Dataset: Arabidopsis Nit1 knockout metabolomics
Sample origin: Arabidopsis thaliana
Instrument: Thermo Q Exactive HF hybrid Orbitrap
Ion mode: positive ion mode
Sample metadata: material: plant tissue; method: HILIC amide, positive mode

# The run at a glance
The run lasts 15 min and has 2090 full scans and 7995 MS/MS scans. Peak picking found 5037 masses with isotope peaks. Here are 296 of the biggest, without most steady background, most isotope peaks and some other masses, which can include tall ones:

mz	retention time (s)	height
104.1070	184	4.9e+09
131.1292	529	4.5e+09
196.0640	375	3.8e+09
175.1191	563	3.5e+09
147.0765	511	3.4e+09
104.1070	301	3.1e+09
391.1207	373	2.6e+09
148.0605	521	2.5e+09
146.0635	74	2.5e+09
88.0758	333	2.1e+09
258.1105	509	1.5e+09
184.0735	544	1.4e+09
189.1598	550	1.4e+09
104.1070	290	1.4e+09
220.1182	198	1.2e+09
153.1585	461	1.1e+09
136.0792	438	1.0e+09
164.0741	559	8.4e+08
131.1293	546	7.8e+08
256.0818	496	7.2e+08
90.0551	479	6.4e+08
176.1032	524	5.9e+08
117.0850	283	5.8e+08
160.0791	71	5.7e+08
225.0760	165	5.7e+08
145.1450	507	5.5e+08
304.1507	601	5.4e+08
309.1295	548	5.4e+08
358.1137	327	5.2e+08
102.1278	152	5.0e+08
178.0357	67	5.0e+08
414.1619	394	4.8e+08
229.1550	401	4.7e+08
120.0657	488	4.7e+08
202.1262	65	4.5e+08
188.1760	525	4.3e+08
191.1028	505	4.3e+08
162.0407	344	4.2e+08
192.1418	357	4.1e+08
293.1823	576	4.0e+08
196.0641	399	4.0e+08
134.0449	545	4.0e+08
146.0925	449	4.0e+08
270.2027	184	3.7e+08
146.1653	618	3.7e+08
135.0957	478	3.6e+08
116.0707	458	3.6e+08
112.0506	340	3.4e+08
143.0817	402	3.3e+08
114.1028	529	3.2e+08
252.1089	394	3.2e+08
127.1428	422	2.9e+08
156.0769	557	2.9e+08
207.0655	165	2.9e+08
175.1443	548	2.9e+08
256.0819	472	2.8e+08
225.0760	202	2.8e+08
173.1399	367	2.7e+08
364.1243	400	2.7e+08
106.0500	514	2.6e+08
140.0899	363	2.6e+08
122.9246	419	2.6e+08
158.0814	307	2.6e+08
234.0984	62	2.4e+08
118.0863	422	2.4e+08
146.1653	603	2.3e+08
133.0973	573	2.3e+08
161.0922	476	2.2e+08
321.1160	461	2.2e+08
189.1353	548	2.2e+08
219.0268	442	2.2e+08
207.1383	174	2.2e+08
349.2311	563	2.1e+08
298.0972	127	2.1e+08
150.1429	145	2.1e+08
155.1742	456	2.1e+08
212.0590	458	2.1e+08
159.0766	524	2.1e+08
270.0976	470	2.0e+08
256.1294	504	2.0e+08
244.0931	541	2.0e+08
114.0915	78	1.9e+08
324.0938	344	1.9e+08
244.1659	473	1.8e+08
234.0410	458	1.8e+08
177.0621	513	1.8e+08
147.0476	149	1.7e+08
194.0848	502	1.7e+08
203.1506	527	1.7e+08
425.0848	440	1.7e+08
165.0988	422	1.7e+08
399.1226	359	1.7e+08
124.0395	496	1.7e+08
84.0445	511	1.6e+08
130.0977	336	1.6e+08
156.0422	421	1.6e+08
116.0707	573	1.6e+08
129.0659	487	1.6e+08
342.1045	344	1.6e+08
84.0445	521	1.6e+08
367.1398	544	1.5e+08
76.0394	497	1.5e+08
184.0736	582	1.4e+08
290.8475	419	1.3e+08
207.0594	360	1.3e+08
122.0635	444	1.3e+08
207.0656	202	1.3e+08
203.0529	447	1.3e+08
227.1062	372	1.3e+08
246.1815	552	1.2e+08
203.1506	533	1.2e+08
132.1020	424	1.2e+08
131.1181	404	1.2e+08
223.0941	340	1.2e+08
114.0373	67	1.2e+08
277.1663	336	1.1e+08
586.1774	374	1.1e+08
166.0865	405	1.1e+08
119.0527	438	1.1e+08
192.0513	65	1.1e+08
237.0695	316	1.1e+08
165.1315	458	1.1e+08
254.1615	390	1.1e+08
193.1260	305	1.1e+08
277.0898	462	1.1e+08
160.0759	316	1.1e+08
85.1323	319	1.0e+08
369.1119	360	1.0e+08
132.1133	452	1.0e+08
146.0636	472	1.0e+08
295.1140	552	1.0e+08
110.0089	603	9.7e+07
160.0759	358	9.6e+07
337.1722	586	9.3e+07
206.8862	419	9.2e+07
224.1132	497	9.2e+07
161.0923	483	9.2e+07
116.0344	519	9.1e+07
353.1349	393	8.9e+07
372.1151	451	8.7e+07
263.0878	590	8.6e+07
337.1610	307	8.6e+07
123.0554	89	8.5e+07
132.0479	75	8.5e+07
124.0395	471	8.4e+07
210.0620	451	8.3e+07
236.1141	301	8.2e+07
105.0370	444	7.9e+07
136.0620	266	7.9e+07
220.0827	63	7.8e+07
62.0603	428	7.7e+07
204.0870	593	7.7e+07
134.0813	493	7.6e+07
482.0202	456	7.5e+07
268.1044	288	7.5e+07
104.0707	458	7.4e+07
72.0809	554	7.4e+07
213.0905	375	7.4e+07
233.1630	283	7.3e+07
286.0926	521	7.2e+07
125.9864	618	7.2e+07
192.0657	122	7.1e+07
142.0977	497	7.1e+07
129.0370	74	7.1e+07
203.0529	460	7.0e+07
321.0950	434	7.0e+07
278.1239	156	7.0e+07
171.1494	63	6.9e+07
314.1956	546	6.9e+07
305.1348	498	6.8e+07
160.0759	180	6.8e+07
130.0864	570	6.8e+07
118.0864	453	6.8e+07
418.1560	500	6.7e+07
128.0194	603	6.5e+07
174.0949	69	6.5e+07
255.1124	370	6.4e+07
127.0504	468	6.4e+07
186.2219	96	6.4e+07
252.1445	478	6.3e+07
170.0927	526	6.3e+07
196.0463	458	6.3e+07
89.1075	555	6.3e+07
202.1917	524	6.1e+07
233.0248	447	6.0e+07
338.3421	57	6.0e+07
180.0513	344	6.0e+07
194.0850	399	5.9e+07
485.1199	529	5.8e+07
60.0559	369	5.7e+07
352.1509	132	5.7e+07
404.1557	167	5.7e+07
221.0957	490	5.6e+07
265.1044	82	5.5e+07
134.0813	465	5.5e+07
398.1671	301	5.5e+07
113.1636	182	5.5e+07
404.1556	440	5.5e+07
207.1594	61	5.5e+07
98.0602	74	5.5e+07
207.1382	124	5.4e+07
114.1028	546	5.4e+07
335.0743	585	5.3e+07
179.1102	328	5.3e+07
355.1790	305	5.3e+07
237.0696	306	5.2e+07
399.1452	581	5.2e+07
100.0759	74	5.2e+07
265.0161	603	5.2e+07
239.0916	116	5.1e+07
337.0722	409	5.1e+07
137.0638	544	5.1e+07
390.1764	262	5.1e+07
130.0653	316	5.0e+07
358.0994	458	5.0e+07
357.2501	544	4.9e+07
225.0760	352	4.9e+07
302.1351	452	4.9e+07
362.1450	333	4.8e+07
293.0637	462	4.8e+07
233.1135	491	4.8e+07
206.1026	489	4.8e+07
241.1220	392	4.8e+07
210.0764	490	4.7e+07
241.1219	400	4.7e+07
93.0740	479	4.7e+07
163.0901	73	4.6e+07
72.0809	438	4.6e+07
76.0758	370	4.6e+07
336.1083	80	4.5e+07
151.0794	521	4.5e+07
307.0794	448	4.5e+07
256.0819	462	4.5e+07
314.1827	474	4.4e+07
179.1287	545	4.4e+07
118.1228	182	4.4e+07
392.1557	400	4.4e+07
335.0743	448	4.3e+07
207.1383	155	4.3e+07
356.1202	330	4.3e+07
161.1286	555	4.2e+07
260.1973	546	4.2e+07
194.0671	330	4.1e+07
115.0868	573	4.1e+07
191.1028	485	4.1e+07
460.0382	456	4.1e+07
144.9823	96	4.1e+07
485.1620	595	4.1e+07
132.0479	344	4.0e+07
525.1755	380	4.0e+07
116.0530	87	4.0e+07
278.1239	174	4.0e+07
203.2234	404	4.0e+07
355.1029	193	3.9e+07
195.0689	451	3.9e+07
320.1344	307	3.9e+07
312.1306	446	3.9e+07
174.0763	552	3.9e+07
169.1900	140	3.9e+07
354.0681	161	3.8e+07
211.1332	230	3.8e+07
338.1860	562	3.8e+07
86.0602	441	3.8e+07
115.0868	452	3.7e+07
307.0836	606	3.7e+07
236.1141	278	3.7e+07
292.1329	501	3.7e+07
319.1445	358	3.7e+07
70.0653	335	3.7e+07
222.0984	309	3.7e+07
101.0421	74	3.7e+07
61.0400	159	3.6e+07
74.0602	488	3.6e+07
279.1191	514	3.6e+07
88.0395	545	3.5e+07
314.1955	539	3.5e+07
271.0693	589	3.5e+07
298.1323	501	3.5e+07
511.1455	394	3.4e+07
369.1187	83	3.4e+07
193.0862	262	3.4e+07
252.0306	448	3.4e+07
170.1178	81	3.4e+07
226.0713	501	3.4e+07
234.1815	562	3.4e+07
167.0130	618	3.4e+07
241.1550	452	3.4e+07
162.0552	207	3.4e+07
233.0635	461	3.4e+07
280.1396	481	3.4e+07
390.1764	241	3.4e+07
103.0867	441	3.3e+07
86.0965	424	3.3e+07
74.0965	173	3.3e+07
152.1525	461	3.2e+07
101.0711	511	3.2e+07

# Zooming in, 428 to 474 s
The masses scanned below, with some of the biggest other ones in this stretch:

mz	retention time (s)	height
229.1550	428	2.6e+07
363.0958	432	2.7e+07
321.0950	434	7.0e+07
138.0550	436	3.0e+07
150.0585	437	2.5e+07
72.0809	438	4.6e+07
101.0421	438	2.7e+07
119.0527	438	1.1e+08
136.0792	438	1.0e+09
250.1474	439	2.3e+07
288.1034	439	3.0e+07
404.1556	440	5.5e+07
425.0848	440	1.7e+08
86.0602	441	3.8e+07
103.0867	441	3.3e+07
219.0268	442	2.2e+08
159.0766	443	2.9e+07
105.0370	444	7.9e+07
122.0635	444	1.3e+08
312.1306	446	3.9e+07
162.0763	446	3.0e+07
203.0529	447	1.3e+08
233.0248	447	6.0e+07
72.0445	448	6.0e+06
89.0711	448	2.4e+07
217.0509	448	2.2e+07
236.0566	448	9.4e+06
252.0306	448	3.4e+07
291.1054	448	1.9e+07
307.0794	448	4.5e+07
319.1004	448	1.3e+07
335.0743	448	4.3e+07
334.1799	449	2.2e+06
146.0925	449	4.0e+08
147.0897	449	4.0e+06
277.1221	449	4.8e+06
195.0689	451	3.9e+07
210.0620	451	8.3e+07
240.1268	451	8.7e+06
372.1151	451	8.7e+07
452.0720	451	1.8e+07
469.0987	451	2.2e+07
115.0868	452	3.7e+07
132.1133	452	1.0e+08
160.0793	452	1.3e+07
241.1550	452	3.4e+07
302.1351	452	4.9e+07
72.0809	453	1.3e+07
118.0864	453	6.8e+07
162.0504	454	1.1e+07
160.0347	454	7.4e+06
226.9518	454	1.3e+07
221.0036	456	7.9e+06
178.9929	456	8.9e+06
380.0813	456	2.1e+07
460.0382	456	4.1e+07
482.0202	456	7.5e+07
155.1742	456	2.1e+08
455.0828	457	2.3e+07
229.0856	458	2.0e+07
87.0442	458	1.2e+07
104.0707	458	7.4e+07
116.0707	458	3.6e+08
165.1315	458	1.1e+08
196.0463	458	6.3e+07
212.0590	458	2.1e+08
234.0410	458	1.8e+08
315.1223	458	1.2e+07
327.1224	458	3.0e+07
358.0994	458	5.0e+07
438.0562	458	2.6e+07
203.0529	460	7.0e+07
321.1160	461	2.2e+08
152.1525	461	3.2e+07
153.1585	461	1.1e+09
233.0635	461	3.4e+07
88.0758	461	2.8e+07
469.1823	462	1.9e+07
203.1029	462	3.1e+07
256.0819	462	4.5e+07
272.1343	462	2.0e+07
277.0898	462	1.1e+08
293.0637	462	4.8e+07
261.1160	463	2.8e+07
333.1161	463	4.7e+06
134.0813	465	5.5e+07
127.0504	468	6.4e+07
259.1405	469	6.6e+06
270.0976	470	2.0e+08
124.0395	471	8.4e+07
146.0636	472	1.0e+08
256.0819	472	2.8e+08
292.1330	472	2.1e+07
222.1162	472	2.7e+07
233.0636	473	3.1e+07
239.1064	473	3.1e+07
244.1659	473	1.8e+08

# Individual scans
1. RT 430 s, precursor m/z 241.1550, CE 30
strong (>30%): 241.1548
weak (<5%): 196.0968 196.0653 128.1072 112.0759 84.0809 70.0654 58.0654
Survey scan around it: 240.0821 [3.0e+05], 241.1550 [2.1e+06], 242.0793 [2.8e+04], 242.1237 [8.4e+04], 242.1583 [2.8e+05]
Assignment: The ion is C12H21N2O3+. Confidence 1.00. Class: Carboxylic acids and derivatives.
Peak assignments: 58.0654 C3H8N+; 70.0654 C4H8N+; 84.0809 C5H10N+; 112.0759 C6H10NO+; 128.1072 C7H14NO+; 196.0968 C10H14NO3+ (loss of C2H7N); 241.1548 precursor

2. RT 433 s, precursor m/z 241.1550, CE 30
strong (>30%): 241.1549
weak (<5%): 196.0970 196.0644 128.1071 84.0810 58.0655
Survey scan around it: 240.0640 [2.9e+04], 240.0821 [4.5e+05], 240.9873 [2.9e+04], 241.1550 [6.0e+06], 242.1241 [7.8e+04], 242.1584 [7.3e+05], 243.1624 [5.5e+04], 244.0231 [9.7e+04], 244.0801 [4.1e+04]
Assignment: The ion is C12H21N2O3+. Confidence 0.97.
Peak assignments: 58.0655 C3H8N+; 84.0810 C5H10N+; 128.1071 C7H14NO+; 196.0970 C10H14NO3+ (loss of C2H7N); 241.1549 precursor

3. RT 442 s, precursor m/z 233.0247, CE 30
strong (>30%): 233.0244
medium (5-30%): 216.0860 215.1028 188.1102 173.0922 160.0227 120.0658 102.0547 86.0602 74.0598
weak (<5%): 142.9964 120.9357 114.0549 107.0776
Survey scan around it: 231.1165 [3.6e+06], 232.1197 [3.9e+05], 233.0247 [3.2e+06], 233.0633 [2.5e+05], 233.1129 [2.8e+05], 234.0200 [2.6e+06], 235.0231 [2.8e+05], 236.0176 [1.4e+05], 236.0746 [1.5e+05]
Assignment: Small ions: 86.0602 C4H8NO+.

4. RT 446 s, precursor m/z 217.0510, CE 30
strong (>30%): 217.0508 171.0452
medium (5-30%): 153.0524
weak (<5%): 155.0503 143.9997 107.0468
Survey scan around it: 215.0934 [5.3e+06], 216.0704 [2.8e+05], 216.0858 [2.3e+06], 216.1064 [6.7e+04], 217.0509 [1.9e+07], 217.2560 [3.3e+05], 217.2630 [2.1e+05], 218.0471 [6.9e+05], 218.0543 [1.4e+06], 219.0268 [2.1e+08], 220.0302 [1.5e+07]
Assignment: Ion formula probably C7H14NaO4S+. Confidence 0.57.
Peak assignments: 153.0524 C6H10NaO3+ (loss of CH4OS); 155.0503 C6H12NaOS+ (loss of CH2O3); 171.0452 C6H12NaO2S+ (loss of CH2O2); 217.0508 precursor

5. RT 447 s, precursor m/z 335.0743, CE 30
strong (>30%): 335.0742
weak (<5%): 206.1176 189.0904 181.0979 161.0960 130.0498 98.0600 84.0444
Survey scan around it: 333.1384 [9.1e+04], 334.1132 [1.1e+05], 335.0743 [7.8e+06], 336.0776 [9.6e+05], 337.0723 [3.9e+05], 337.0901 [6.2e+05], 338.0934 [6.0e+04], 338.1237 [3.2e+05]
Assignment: Ion formula probably C11H20KO9+. This ion alone may not settle the call.

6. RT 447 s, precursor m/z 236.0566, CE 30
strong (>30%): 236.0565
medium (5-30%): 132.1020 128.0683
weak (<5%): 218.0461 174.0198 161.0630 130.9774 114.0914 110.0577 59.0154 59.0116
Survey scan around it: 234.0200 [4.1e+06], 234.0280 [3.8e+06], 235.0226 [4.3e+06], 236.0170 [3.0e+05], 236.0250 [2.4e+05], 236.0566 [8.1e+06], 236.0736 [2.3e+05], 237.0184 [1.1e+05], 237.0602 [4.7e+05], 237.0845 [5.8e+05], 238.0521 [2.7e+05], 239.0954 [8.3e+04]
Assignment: [M+Na]+ of C6H15NO5S; best candidate, uncertain: O=S(=O)(O)CCN(CCO)CCO. Confidence 0.64. Class: Organic sulfonic acids and derivatives.
Structure candidates for C6H15NO5S [M+Na]+, most likely first: O=S(=O)(O)CCN(CCO)CCO 64%; other 36%
Peak assignments: 110.0577 C4H9NNaO+; 114.0914 C6H12NO+; 128.0683 C4H11NNaO2+; 130.9774 C2H4NaO3S+; 132.1020 C6H14NO2+; 174.0198 C4H9NNaO3S+ (loss of C2H6O2); 218.0461 C6H13NNaO4S+ (loss of H2O); 236.0565 precursor

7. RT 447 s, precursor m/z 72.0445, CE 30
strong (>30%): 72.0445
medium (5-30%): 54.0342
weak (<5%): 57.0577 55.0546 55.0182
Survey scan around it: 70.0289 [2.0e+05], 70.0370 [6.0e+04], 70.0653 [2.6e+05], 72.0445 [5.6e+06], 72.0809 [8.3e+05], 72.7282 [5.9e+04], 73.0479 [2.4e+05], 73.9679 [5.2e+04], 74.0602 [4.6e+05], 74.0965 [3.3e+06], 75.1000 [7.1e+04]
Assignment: Likely formula C3H5NO ([M+H]+, ion C3H6NO+). Confidence 0.99.
Structure candidates for C3H5NO [M+H]+, most likely first: 1-iminopropan-2-one, CC(=O)C=N 10%; 2-iminopropanal, CC(=N)C=O 7%; 3-hydroxypropanonitrile, N#CCCO 6%; 3-methyloxiran-2-imine, CC1OC1=N 5%; other 72%
Peak assignments: 54.0342 C3H4N+ (loss of H2O); 55.0182 C3H3O+ (loss of NH3); 72.0445 precursor

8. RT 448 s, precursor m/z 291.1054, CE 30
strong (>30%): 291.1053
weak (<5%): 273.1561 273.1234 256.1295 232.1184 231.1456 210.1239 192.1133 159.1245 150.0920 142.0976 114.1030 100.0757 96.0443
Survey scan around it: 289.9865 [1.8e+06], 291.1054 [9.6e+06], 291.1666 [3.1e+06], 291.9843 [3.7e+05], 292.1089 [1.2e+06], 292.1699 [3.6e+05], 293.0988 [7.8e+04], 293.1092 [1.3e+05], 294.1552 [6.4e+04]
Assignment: The ion is C10H20NaO8+. This ion alone may not settle the call.

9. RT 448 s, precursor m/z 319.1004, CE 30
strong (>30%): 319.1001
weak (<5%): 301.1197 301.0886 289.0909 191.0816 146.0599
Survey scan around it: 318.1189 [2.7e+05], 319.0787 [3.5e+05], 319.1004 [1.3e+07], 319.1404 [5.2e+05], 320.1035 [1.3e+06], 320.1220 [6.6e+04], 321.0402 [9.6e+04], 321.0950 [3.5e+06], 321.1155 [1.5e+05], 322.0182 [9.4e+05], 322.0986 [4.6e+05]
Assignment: The ion is C11H20NaO9+. A better scan would help confirm this.

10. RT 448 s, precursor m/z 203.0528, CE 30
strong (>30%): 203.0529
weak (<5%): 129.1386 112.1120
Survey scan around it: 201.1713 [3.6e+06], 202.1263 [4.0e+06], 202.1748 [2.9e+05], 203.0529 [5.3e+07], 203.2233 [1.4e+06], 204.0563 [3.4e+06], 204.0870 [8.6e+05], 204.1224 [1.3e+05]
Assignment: Ion formula probably C6H12NaO6+. A better scan would help confirm this.

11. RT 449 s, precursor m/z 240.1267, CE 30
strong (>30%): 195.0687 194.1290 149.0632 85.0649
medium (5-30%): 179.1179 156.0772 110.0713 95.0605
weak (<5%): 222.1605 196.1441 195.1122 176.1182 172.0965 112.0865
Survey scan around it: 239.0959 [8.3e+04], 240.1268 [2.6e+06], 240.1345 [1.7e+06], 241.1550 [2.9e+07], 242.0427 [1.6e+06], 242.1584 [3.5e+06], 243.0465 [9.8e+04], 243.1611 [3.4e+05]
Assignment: Neutral losses: C2H7N to 195.0687, C3H9NO2 to 149.0632. Small ions: 110.0713 C5H8N3+, 95.0605 C5H7N2+. Possible markers: 110.0713 (histidine immonium).

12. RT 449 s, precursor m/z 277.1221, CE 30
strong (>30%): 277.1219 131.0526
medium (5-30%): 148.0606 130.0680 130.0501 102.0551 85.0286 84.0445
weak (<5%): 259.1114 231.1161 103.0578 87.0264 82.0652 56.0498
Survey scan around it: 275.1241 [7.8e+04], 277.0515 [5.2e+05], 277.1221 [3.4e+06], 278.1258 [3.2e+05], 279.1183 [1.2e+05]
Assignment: Likely formula C11H20N2O4S ([M+H]+, ion C11H21N2O4S+). Confidence 0.79. Class: Carboxylic acids and derivatives.
Peak assignments: 82.0652 C5H8N+; 84.0445 C4H6NO+; 85.0286 C4H5O2+; 87.0264 C4H7S+; 102.0551 C4H8NO2+; 130.0501 C5H8NO3+; 130.0680 C6H12NS+; 131.0526 C6H11OS+; 148.0606 C5H10NO4+; 231.1161 C10H19N2O2S+ (loss of CH2O2); 259.1114 C11H19N2O3S+ (loss of H2O); 277.1219 precursor

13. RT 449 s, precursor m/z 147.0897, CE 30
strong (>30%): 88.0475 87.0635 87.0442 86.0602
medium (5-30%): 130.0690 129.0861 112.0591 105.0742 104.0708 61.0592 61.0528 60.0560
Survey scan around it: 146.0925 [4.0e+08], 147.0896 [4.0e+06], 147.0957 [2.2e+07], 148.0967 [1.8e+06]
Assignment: Small ions: 104.0708 C4H10NO2+, 87.0442 C4H7O2+, 86.0602 C4H8NO+. The spectrum may be mixed.

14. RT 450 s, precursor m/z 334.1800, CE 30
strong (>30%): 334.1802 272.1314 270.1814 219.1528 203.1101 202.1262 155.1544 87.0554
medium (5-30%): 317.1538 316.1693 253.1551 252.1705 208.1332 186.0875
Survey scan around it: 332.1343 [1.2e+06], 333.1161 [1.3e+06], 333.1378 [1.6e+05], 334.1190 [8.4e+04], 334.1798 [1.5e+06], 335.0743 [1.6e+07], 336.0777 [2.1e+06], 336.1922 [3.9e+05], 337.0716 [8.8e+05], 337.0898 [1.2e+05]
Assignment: Ranked ion formulas (unconfirmed): C14H28N3O4S+ 0.86. If right, neutral C14H27N3O4S, [M+H]+. Assuming C14H28N3O4S+: fragment formulas: 317.1538 C14H25N2O4S+, 316.1693 C14H26N3O3S+, 272.1314 C13H22NO3S+, 270.1814 C13H24N3O3+, 253.1551 C13H21N2O3+, 252.1705 C13H22N3O2+, 219.1528 C10H23N2OS+, 208.1332 C12H18NO2+, 203.1101 C10H19O2S+, 202.1262 C10H20NOS+, 186.0875 C7H12N3O3+, 155.1544 C9H19N2+, 87.0554 C3H7N2O+. Neutral losses: NH3 to 317.1538, H2O to 316.1693.

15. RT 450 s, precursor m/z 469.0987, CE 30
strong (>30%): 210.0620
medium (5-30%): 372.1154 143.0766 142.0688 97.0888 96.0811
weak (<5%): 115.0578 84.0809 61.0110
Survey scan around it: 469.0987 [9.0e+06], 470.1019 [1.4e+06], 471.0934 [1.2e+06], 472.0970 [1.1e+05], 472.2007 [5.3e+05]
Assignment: Likely (Methylsulfinyl)pentyl glucosinolate, C[S+]([O-])CCCCCC(=NOS(=O)(=O)O)SC1OC(CO)C(O)C(O)C1O (C13H25NO10S3, [M+NH4]+). Confidence 0.79. Class: Organooxygen compounds.
Structure candidates for C13H25NO10S3 [M+NH4]+, most likely first: (Methylsulfinyl)pentyl glucosinolate, C[S+]([O-])CCCCCC(=NOS(=O)(=O)O)SC1OC(CO)C(O)C(O)C1O 79%; other 21%
Peak assignments: 96.0811 C6H10N+; 142.0688 C7H12NS+; 372.1154 C13H26NO7S2+ (*ON=C(CCCCC[S+](C)[O-])SC1OC(CO)C(O)C(O)C1O)

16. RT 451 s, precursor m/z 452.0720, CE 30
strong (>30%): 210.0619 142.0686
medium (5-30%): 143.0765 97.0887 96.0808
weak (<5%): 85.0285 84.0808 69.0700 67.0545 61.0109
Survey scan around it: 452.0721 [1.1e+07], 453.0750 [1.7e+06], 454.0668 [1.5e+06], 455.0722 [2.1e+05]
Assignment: Elutes with scan 15, and the two masses fit one molecule, C13H25NO10S3, as [M+NH4]+ there and [M+H]+ here. Likely (Methylsulfinyl)pentyl glucosinolate, C[S+]([O-])CCCCCC(=NOS(=O)(=O)O)SC1OC(CO)C(O)C(O)C1O (C13H25NO10S3, [M+H]+). Confidence 0.87. Class: Organooxygen compounds.
Structure candidates for C13H25NO10S3 [M+H]+, most likely first: (Methylsulfinyl)pentyl glucosinolate, C[S+]([O-])CCCCCC(=NOS(=O)(=O)O)SC1OC(CO)C(O)C(O)C1O 87%; other 13%
Peak assignments: 61.0109 C2H5S+; 96.0808 C6H10N+; 142.0686 C7H12NS+

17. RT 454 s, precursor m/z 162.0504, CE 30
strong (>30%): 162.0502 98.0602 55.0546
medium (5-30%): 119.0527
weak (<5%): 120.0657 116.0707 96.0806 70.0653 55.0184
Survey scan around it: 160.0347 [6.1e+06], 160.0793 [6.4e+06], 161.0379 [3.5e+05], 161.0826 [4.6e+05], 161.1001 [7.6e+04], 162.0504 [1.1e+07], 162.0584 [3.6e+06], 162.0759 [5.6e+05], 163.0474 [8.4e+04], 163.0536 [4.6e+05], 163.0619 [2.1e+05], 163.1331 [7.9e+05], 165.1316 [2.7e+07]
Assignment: No annotation.

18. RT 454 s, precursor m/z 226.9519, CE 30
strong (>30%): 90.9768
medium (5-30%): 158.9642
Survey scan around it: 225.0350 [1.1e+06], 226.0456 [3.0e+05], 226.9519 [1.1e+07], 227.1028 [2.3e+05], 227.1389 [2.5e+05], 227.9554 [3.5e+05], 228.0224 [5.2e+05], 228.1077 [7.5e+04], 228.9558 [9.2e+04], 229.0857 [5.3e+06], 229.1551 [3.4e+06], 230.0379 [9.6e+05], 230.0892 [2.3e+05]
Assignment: Likely salt cluster ion. Confidence 0.80.

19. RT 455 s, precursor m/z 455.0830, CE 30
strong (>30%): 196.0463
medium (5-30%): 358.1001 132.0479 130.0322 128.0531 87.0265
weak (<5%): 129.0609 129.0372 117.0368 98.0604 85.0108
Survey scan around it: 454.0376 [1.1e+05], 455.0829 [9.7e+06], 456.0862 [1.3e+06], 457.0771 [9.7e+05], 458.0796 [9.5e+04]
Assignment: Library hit: Glucoraphanin; C12H23NO10S3; [M+NH4]+; CS(=O)CCCCC(=NOS(=O)(=O)O)SC1OC(CO)C(O)C(O)C1O. (Organic oxygen compounds / Organooxygen compounds).
Peak assignments: 85.0108 C4H5S+; 87.0265 C4H7S+; 98.0604 C5H8NO+; 117.0368 C5H9OS+; 128.0531 C6H10NS+; 129.0372 C6H9OS+; 130.0322 C5H8NOS+; 132.0479 C5H10NOS+; 358.1001 C12H24NO7S2+ (*ON=C(CCCCS(C)=O)SC1OC(CO)C(O)C(O)C1O)

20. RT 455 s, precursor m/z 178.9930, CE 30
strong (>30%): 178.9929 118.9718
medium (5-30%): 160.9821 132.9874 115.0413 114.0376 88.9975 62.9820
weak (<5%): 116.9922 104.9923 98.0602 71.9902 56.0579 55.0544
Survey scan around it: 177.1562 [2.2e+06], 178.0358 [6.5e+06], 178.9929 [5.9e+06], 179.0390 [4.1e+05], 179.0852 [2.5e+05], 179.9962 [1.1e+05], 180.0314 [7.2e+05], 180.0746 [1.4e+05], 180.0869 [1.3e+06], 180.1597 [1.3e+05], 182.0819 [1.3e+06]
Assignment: Neutral losses: H2O to 160.9821, CH2O2 to 132.9874, C2H4O2 to 118.9718.

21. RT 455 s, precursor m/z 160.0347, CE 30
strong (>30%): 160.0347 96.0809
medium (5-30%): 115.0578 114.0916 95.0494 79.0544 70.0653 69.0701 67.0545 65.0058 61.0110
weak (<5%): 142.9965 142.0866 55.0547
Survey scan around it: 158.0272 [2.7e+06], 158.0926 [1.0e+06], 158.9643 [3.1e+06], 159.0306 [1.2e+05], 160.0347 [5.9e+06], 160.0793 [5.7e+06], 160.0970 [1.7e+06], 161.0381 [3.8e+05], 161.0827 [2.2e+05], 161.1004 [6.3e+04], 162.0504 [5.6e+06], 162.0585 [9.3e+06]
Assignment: Unassigned. The spectrum may be mixed.

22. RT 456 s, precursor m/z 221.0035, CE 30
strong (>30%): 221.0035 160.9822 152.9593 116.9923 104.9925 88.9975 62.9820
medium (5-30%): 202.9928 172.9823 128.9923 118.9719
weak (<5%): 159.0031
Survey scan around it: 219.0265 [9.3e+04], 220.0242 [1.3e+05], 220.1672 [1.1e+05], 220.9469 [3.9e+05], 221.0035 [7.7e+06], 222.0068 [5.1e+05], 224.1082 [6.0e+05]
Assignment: Neutral losses: H2O to 202.9928, C2H4O2 to 160.9822.

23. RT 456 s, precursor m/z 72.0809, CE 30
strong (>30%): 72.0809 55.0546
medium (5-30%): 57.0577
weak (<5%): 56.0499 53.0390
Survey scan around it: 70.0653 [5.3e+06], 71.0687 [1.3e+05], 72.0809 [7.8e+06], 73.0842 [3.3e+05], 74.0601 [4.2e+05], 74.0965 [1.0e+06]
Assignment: The ion is C4H10N+. Confidence 1.00.
Peak assignments: 55.0546 C4H7+ (loss of NH3); 56.0499 C3H6N+ (loss of CH4); 72.0809 precursor

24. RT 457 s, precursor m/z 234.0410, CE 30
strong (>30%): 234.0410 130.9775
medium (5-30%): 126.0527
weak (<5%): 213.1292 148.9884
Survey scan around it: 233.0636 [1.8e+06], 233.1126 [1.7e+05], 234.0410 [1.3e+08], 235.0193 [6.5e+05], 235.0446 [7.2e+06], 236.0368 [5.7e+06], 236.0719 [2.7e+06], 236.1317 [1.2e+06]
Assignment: Ion formula probably C6H13NNaO5S+. Confidence 0.65.
Structure candidates for C6H13NO5S [M+Na]+, most likely first: C[N+](C)(CCS(=O)(=O)O)CC(=O)[O-] (in silico) 15%; other 85%
Peak assignments: 126.0527 C4H9NNaO2+; 130.9775 C2H4NaO3S+; 234.0410 precursor

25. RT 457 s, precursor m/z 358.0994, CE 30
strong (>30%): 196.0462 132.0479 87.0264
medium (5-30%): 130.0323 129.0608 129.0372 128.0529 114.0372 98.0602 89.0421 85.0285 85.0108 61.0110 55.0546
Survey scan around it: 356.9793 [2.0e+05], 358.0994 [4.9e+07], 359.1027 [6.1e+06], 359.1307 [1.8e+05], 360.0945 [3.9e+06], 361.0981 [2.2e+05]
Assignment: Tentatively CS(=O)CCCCC(=NO)SC1OC(CO)C(O)C(O)C1O or a related isomer (C12H23NO7S2, [M+H]+). Confidence 0.54. Class: Organooxygen compounds.
Structure candidates for C12H23NO7S2 [M+H]+, most likely first: CS(=O)CCCCC(=NO)SC1OC(CO)C(O)C(O)C1O 40%; other 60%
Peak assignments: 55.0546 C4H7+; 61.0110 C2H5S+; 85.0108 C4H5S+; 85.0285 C4H5O2+; 87.0264 C4H7S+; 89.0421 C4H9S+; 98.0602 C5H8NO+; 114.0372 C5H8NS+; 128.0529 C6H10NS+; 129.0372 C6H9OS+; 130.0323 C5H8NOS+; 132.0479 C5H10NOS+; 196.0462 C6H14NO2S2+

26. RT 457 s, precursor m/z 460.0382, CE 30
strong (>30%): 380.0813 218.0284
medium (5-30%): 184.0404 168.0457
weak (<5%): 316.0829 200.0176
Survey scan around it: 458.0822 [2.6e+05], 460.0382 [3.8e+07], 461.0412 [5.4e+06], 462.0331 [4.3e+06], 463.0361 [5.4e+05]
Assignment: Appears at about the same time as scan 19, and the two masses fit one molecule, C12H23NO10S3, as [M+NH4]+ there and [M+Na]+ here. Likely Glucoraphanin, C[S+]([O-])CCCCC(=NOS(=O)(=O)O)SC1OC(CO)C(O)C(O)C1O (C12H23NO10S3, [M+Na]+). Confidence 0.82. Class: Organooxygen compounds.
Structure candidates for C12H23NO10S3 [M+Na]+, most likely first: Glucoraphanin, C[S+]([O-])CCCCC(=NOS(=O)(=O)O)SC1OC(CO)C(O)C(O)C1O 82%; other 18%
Peak assignments: 168.0457 C6H11NNaOS+; 380.0813 C12H23NNaO7S2+ (loss of SO3)

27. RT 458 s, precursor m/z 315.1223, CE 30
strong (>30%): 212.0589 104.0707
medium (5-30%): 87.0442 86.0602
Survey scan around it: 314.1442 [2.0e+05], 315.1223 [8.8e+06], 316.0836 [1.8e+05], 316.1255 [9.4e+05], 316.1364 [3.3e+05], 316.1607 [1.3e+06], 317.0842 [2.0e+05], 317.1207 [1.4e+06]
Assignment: Ranked ion formulas (unconfirmed): C10H23N2O7S+ 0.15; C12H20N4O4P+ 0.11. Small ions: 104.0707 C4H10NO2+, 87.0442 C4H7O2+, 86.0602 C4H8NO+.

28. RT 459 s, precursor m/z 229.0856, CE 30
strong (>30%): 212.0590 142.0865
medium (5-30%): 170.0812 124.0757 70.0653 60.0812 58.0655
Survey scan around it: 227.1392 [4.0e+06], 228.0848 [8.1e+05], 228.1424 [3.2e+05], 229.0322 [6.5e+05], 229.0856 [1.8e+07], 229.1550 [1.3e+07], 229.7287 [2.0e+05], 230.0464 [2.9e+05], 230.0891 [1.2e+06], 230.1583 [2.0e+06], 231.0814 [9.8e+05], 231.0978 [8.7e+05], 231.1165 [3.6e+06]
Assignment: Comes out with scan 24, and together they fit one molecule, C6H13NO5S, as [M+Na]+ there and [M+NH4]+ here. Without that clue: Ranked ion formulas (unconfirmed): C8H14N4O2P+ 0.10. Neutral losses: NH3 to 212.0590. Small ions: 124.0757 C7H10NO+, 70.0653 C4H8N+, 60.0812 C3H10N+, 58.0655 C3H8N+. Possible markers: 70.0653 (proline immonium).

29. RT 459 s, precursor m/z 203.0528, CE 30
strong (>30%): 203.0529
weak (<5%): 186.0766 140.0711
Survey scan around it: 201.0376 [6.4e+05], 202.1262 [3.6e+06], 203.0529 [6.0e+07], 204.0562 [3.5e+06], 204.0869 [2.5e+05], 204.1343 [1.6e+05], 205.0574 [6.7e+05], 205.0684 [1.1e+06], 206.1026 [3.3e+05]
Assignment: Ion formula probably C6H12NaO6+. A better scan would help confirm this.

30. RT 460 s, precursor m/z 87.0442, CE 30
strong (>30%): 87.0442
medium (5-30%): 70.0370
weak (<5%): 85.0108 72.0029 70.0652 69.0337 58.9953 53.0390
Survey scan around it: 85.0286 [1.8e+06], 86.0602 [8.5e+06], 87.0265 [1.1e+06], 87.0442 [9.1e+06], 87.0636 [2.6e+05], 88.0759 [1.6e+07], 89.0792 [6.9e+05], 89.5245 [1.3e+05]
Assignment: Neutral losses: H2O to 69.0337. Small ions: 69.0337 C4H5O+, 53.0390 C4H5+.

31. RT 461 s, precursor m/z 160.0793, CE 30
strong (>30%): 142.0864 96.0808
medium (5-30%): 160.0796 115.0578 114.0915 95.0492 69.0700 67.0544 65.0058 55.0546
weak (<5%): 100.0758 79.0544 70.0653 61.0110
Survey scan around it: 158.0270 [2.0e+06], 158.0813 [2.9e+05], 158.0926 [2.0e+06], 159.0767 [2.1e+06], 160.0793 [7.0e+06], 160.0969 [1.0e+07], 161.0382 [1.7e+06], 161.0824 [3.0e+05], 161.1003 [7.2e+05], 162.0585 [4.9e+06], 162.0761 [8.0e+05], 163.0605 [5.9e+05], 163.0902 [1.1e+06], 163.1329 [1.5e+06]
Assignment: Likely formula C7H13NOS ([M+H]+, ion C7H14NOS+). Confidence 0.86. The spectrum may be mixed.
Structure candidates for C7H13NOS [M+H]+, most likely first: 6-methylsulfinylhexanenitrile, C[S+]([O-])CCCCCC#N 40%; 6-(methylthio)hexanenitrile oxide, CSCCCCCC#[N+][O-] 9%; other 51%
Peak assignments: 55.0546 C4H7+; 61.0110 C2H5S+ (loss of C5H9NO); 65.0058 CH5OS+ (loss of C6H9N); 67.0544 C5H7+ (loss of C2H7NOS); 69.0700 C5H9+ (loss of C2H5NOS); 95.0492 C6H7O+; 96.0808 C6H10N+ (loss of CH4OS); 114.0915 C6H12NO+ (loss of CH2S); 115.0578 C6H11S+ (loss of CH3NO); 160.0796 precursor

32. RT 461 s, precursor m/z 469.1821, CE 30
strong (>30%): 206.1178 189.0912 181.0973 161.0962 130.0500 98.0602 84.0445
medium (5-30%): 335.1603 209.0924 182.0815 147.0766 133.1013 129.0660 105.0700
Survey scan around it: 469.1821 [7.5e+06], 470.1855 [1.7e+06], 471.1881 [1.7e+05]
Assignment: Likely formula C21H28N2O10 ([M+H]+, ion C21H29N2O10+). Confidence 0.81.
Peak assignments: 84.0445 C4H6NO+; 98.0602 C5H8NO+; 105.0700 C8H9+; 129.0660 C5H9N2O2+; 130.0500 C5H8NO3+; 133.1013 C10H13+; 147.0766 C5H11N2O3+; 161.0962 C11H13O+; 181.0973 C9H13N2O2+; 182.0815 C9H12NO3+; 189.0912 C12H13O2+; 206.1178 C12H16NO2+; 209.0924 C10H13N2O3+; 335.1603 C17H23N2O5+

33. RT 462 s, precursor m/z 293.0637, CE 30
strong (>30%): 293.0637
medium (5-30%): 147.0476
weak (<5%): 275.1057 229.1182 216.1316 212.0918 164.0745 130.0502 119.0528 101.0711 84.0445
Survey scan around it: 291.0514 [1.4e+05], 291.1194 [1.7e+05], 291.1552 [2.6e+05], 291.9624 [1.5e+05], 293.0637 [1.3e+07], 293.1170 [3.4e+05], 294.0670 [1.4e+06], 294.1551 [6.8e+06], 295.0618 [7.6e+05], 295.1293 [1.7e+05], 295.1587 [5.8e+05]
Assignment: The ion is C9H18KO8+. This ion alone may not settle the call.

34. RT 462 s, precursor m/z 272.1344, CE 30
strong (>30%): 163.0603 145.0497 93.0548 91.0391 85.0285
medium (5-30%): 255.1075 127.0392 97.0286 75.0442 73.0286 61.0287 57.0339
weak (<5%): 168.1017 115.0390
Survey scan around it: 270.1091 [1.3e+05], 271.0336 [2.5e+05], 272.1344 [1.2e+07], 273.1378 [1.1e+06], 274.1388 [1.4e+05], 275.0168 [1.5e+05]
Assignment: Appears at about the same time as scan 33, and the two masses fit one molecule, C9H18O8, as [M+K]+ there and [M+NH4]+ here. Tentatively 2-(alpha-galactosyl)glycerol, OCC(CO)OC1OC(CO)C(O)C(O)C1O or a related isomer (C9H18O8, [M+NH4]+). Confidence 0.62. Class: Glycerolipids.
Peak assignments: 57.0339 C3H5O+; 61.0287 C2H5O2+; 73.0286 C3H5O2+; 75.0442 C3H7O2+; 85.0285 C4H5O2+; 91.0391 C3H7O3+; 93.0548 C3H9O3+; 97.0286 C5H5O2+; 127.0392 C6H7O3+; 145.0497 C6H9O4+; 163.0603 C6H11O5+; 255.1075 C9H19O8+ (loss of NH3)

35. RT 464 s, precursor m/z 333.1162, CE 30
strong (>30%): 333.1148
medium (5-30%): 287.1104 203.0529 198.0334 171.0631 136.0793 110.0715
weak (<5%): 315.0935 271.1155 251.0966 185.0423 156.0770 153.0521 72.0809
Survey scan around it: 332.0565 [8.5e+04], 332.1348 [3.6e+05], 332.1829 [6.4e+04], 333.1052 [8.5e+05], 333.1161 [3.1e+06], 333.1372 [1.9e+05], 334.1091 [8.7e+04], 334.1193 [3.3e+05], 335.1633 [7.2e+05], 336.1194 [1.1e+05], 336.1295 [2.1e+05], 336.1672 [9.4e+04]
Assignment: Likely formula C12H22O9 ([M+Na]+, ion C12H22NaO9+). A better scan would help confirm this. Confidence 0.92.
Peak assignments: 153.0521 C6H10NaO3+; 171.0631 C6H12NaO4+; 185.0423 C6H10NaO5+; 203.0529 C6H12NaO6+; 271.1155 C11H20NaO6+ (loss of CH2O3); 287.1104 C11H20NaO7+ (loss of CH2O2); 333.1148 precursor

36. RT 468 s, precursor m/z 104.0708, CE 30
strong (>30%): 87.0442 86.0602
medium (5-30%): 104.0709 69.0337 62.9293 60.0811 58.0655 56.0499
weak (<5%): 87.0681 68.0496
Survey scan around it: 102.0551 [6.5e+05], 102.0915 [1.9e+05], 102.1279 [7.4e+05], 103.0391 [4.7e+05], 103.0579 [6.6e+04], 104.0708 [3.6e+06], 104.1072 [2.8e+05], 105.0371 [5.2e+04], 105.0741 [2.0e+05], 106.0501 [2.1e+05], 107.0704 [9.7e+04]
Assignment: Level 3: C4H9NO2 | [M+H]+ | gamma-Aminobutyric acid or isomer | NCCCC(=O)O The isomer 3-aminoisobutanoic acid (CC(CN)C(=O)O) fits about as well. (Organic acids and derivatives / Carboxylic acids and derivatives).
Peak assignments: 60.0811 C3H10N+ (loss of CO2); 68.0496 C4H6N+ (loss of 2 H2O); 69.0337 C4H5O+ (loss of H2O + NH3); 86.0602 C4H8NO+ (loss of H2O); 87.0442 C4H7O2+ (loss of NH3); 104.0709 precursor

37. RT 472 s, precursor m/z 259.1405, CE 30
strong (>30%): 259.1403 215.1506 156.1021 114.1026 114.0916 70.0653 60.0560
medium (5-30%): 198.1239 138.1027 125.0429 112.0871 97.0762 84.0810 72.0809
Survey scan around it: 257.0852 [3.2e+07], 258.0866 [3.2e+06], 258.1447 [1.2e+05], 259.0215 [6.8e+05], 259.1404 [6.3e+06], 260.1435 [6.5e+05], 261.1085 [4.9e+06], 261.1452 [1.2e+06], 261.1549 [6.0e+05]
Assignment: Likely formula C10H18N4O4 ([M+H]+, ion C10H19N4O4+). Confidence 0.99. Class: Carboxylic acids and derivatives.
Peak assignments: 70.0653 C4H8N+; 72.0809 C4H10N+; 84.0810 C5H10N+; 97.0762 C5H9N2+; 112.0871 C5H10N3+; 114.0916 C6H12NO+; 114.1026 C5H12N3+; 138.1027 C7H12N3+; 156.1021 C8H14NO2+; 198.1239 C9H16N3O2+ (loss of CH3NO2); 215.1506 C9H19N4O2+ (loss of CO2); 259.1403 precursor

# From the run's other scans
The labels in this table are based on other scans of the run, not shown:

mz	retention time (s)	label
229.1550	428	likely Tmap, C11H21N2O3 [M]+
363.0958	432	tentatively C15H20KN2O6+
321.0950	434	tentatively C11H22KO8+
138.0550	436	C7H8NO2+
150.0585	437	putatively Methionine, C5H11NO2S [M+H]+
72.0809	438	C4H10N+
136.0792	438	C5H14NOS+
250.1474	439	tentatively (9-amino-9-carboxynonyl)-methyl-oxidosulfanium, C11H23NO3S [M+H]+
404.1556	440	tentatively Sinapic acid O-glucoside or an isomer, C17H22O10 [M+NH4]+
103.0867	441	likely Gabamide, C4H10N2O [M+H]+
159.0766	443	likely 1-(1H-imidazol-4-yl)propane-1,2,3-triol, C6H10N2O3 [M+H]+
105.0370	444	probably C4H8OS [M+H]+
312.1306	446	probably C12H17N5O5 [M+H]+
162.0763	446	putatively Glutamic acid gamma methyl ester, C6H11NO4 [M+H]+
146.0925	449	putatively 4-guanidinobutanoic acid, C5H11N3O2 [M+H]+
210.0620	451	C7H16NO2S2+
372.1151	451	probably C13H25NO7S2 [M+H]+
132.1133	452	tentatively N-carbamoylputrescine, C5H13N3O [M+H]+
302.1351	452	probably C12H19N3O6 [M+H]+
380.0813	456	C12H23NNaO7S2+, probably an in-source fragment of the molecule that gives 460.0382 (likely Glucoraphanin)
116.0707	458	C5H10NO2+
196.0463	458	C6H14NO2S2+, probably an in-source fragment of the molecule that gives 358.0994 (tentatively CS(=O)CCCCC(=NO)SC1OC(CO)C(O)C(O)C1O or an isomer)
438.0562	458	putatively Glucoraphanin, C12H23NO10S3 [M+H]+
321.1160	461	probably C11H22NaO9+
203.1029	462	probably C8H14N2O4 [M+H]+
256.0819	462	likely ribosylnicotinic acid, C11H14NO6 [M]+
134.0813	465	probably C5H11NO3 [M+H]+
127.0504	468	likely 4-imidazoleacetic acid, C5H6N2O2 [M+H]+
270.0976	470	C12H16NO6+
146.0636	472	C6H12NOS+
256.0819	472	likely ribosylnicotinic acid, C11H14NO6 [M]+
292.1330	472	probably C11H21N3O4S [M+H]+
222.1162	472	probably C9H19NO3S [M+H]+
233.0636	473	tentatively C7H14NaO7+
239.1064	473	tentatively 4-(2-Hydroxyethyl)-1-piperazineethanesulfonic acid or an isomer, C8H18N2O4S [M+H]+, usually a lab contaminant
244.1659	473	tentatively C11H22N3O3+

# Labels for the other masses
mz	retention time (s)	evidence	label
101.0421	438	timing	probably [M+H-H2O]+ of the molecule that gives 136.0792 (C5H10OS)
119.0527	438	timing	probably [M+H]+ of the molecule that gives 136.0792 (C5H10OS)
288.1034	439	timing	probably [M+K]+ of the molecule that gives 250.1474 (C11H23NO3S)
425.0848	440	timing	probably [M+K]+ of the molecule that gives 404.1556 (tentatively Sinapic acid O-glucoside or an isomer)
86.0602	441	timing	probably [M+H-NH3]+ of the molecule that gives 103.0867 (likely Gabamide)
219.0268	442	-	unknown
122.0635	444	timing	probably [M+NH4]+ of the molecule that gives 105.0370 (C4H8OS)
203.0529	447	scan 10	tentatively C6H12NaO6+
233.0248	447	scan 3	unknown
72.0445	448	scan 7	probably C3H5NO [M+H]+
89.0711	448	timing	probably [M+NH4]+ of the molecule that gives 72.0445 (C3H5NO)
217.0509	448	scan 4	tentatively C7H14NaO4S+
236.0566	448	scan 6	tentatively O=S(=O)(O)CCN(CCO)CCO, C6H15NO5S [M+Na]+
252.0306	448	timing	probably [M+K]+ of the molecule that gives 236.0566 (tentatively O=S(=O)(O)CCN(CCO)CCO)
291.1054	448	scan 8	probably C10H20NaO8+
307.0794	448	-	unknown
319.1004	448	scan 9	probably C11H20NaO9+
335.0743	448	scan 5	tentatively C11H20KO9+
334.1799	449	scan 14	unknown
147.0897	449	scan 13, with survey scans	probably an isotope peak of 146.0925
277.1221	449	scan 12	probably C11H20N2O4S [M+H]+
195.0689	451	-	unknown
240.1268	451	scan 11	unknown
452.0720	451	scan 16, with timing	probably [M+H]+ of the molecule that gives 469.0987 (likely (Methylsulfinyl)pentyl glucosinolate)
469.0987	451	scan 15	likely (Methylsulfinyl)pentyl glucosinolate, C13H25NO10S3 [M+NH4]+
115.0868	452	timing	probably [M+H-NH3]+ of the molecule that gives 132.1133 (tentatively N-carbamoylputrescine)
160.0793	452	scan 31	probably C7H13NOS [M+H]+ (the spectrum may be mixed)
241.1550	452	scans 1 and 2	C12H21N2O3+
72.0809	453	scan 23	C4H10N+
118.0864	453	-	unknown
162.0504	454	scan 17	unknown
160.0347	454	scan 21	unknown
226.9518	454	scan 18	probably a salt cluster ion
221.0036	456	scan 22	unknown
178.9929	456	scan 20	unknown
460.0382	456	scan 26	likely Glucoraphanin, C12H23NO10S3 [M+Na]+
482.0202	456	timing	probably [M+2Na-H]+ of the molecule that gives 460.0382 (likely Glucoraphanin)
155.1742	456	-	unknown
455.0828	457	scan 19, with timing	probably [M+NH4]+ of the molecule that gives 460.0382 (likely Glucoraphanin)
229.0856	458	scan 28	unknown
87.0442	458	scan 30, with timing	probably [M+H-NH3]+ of the molecule that gives 104.0707 (tentatively gamma-Aminobutyric acid or an isomer)
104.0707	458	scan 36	tentatively gamma-Aminobutyric acid or an isomer, C4H9NO2 [M+H]+
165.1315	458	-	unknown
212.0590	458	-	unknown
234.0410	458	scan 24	tentatively C6H13NNaO5S+
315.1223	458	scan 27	unknown
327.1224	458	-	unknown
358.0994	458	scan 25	tentatively CS(=O)CCCCC(=NO)SC1OC(CO)C(O)C(O)C1O or an isomer, C12H23NO7S2 [M+H]+
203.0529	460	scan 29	tentatively C6H12NaO6+
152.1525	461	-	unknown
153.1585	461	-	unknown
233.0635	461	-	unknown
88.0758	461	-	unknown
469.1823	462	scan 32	probably C21H28N2O10 [M+H]+
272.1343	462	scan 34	tentatively 2-(alpha-galactosyl)glycerol or an isomer, C9H18O8 [M+NH4]+
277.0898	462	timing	probably [M+Na]+ of the molecule that gives 272.1343 (tentatively 2-(alpha-galactosyl)glycerol or an isomer)
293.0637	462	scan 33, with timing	probably [M+K]+ of the molecule that gives 272.1343 (tentatively 2-(alpha-galactosyl)glycerol or an isomer)
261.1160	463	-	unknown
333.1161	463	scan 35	probably C12H22O9 [M+Na]+
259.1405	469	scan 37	probably C10H18N4O4 [M+H]+
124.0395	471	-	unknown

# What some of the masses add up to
- At 438 s, 3 masses probably come from one molecule, C5H10OS: 136.0792 [M+NH4]+, 119.0527 [M+H]+ and 101.0421 [M+H-H2O]+.
- At 439 s, 2 masses probably come from one molecule, tentatively (9-amino-9-carboxynonyl)-methyl-oxidosulfanium (C11H23NO3S): 250.1474 [M+H]+ and 288.1034 [M+K]+.
- At 440 s, 2 masses probably come from one molecule, tentatively Sinapic acid O-glucoside or an isomer (C17H22O10): 404.1556 [M+NH4]+ and 425.0848 [M+K]+.
- At 441 s, 2 masses probably come from one molecule, likely Gabamide (C4H10N2O): 103.0867 [M+H]+ and 86.0602 [M+H-NH3]+.
- At 444 s, 2 masses probably come from one molecule, C4H8OS: 105.0370 [M+H]+ and 122.0635 [M+NH4]+.
- At 448 s, 2 masses probably come from one molecule, tentatively O=S(=O)(O)CCN(CCO)CCO (C6H15NO5S): 236.0566 [M+Na]+ and 252.0306 [M+K]+.
- At 448 s, 2 masses probably come from one molecule, C3H5NO: 72.0445 [M+H]+ and 89.0711 [M+NH4]+.
- At 451 s, 2 masses probably come from one molecule, likely (Methylsulfinyl)pentyl glucosinolate (C13H25NO10S3): 469.0987 [M+NH4]+ and 452.0720 [M+H]+.
- At 452 s, 2 masses probably come from one molecule, tentatively N-carbamoylputrescine (C5H13N3O): 132.1133 [M+H]+ and 115.0868 [M+H-NH3]+.
- At 456 s, 4 masses probably come from one molecule, likely Glucoraphanin (C12H23NO10S3): 460.0382 [M+Na]+, 455.0828 [M+NH4]+, 482.0202 [M+2Na-H]+ and 380.0813 fragment.
- At 458 s, 2 masses probably come from one molecule, tentatively gamma-Aminobutyric acid or an isomer (C4H9NO2): 104.0707 [M+H]+ and 87.0442 [M+H-NH3]+.
- At 458 s, 2 masses probably come from one molecule, tentatively CS(=O)CCCCC(=NO)SC1OC(CO)C(O)C(O)C1O or an isomer (C12H23NO7S2): 358.0994 [M+H]+ and 196.0463 fragment.
- At 462 s, 3 masses probably come from one molecule, tentatively 2-(alpha-galactosyl)glycerol or an isomer (C9H18O8): 272.1343 [M+NH4]+, 277.0898 [M+Na]+ and 293.0637 [M+K]+.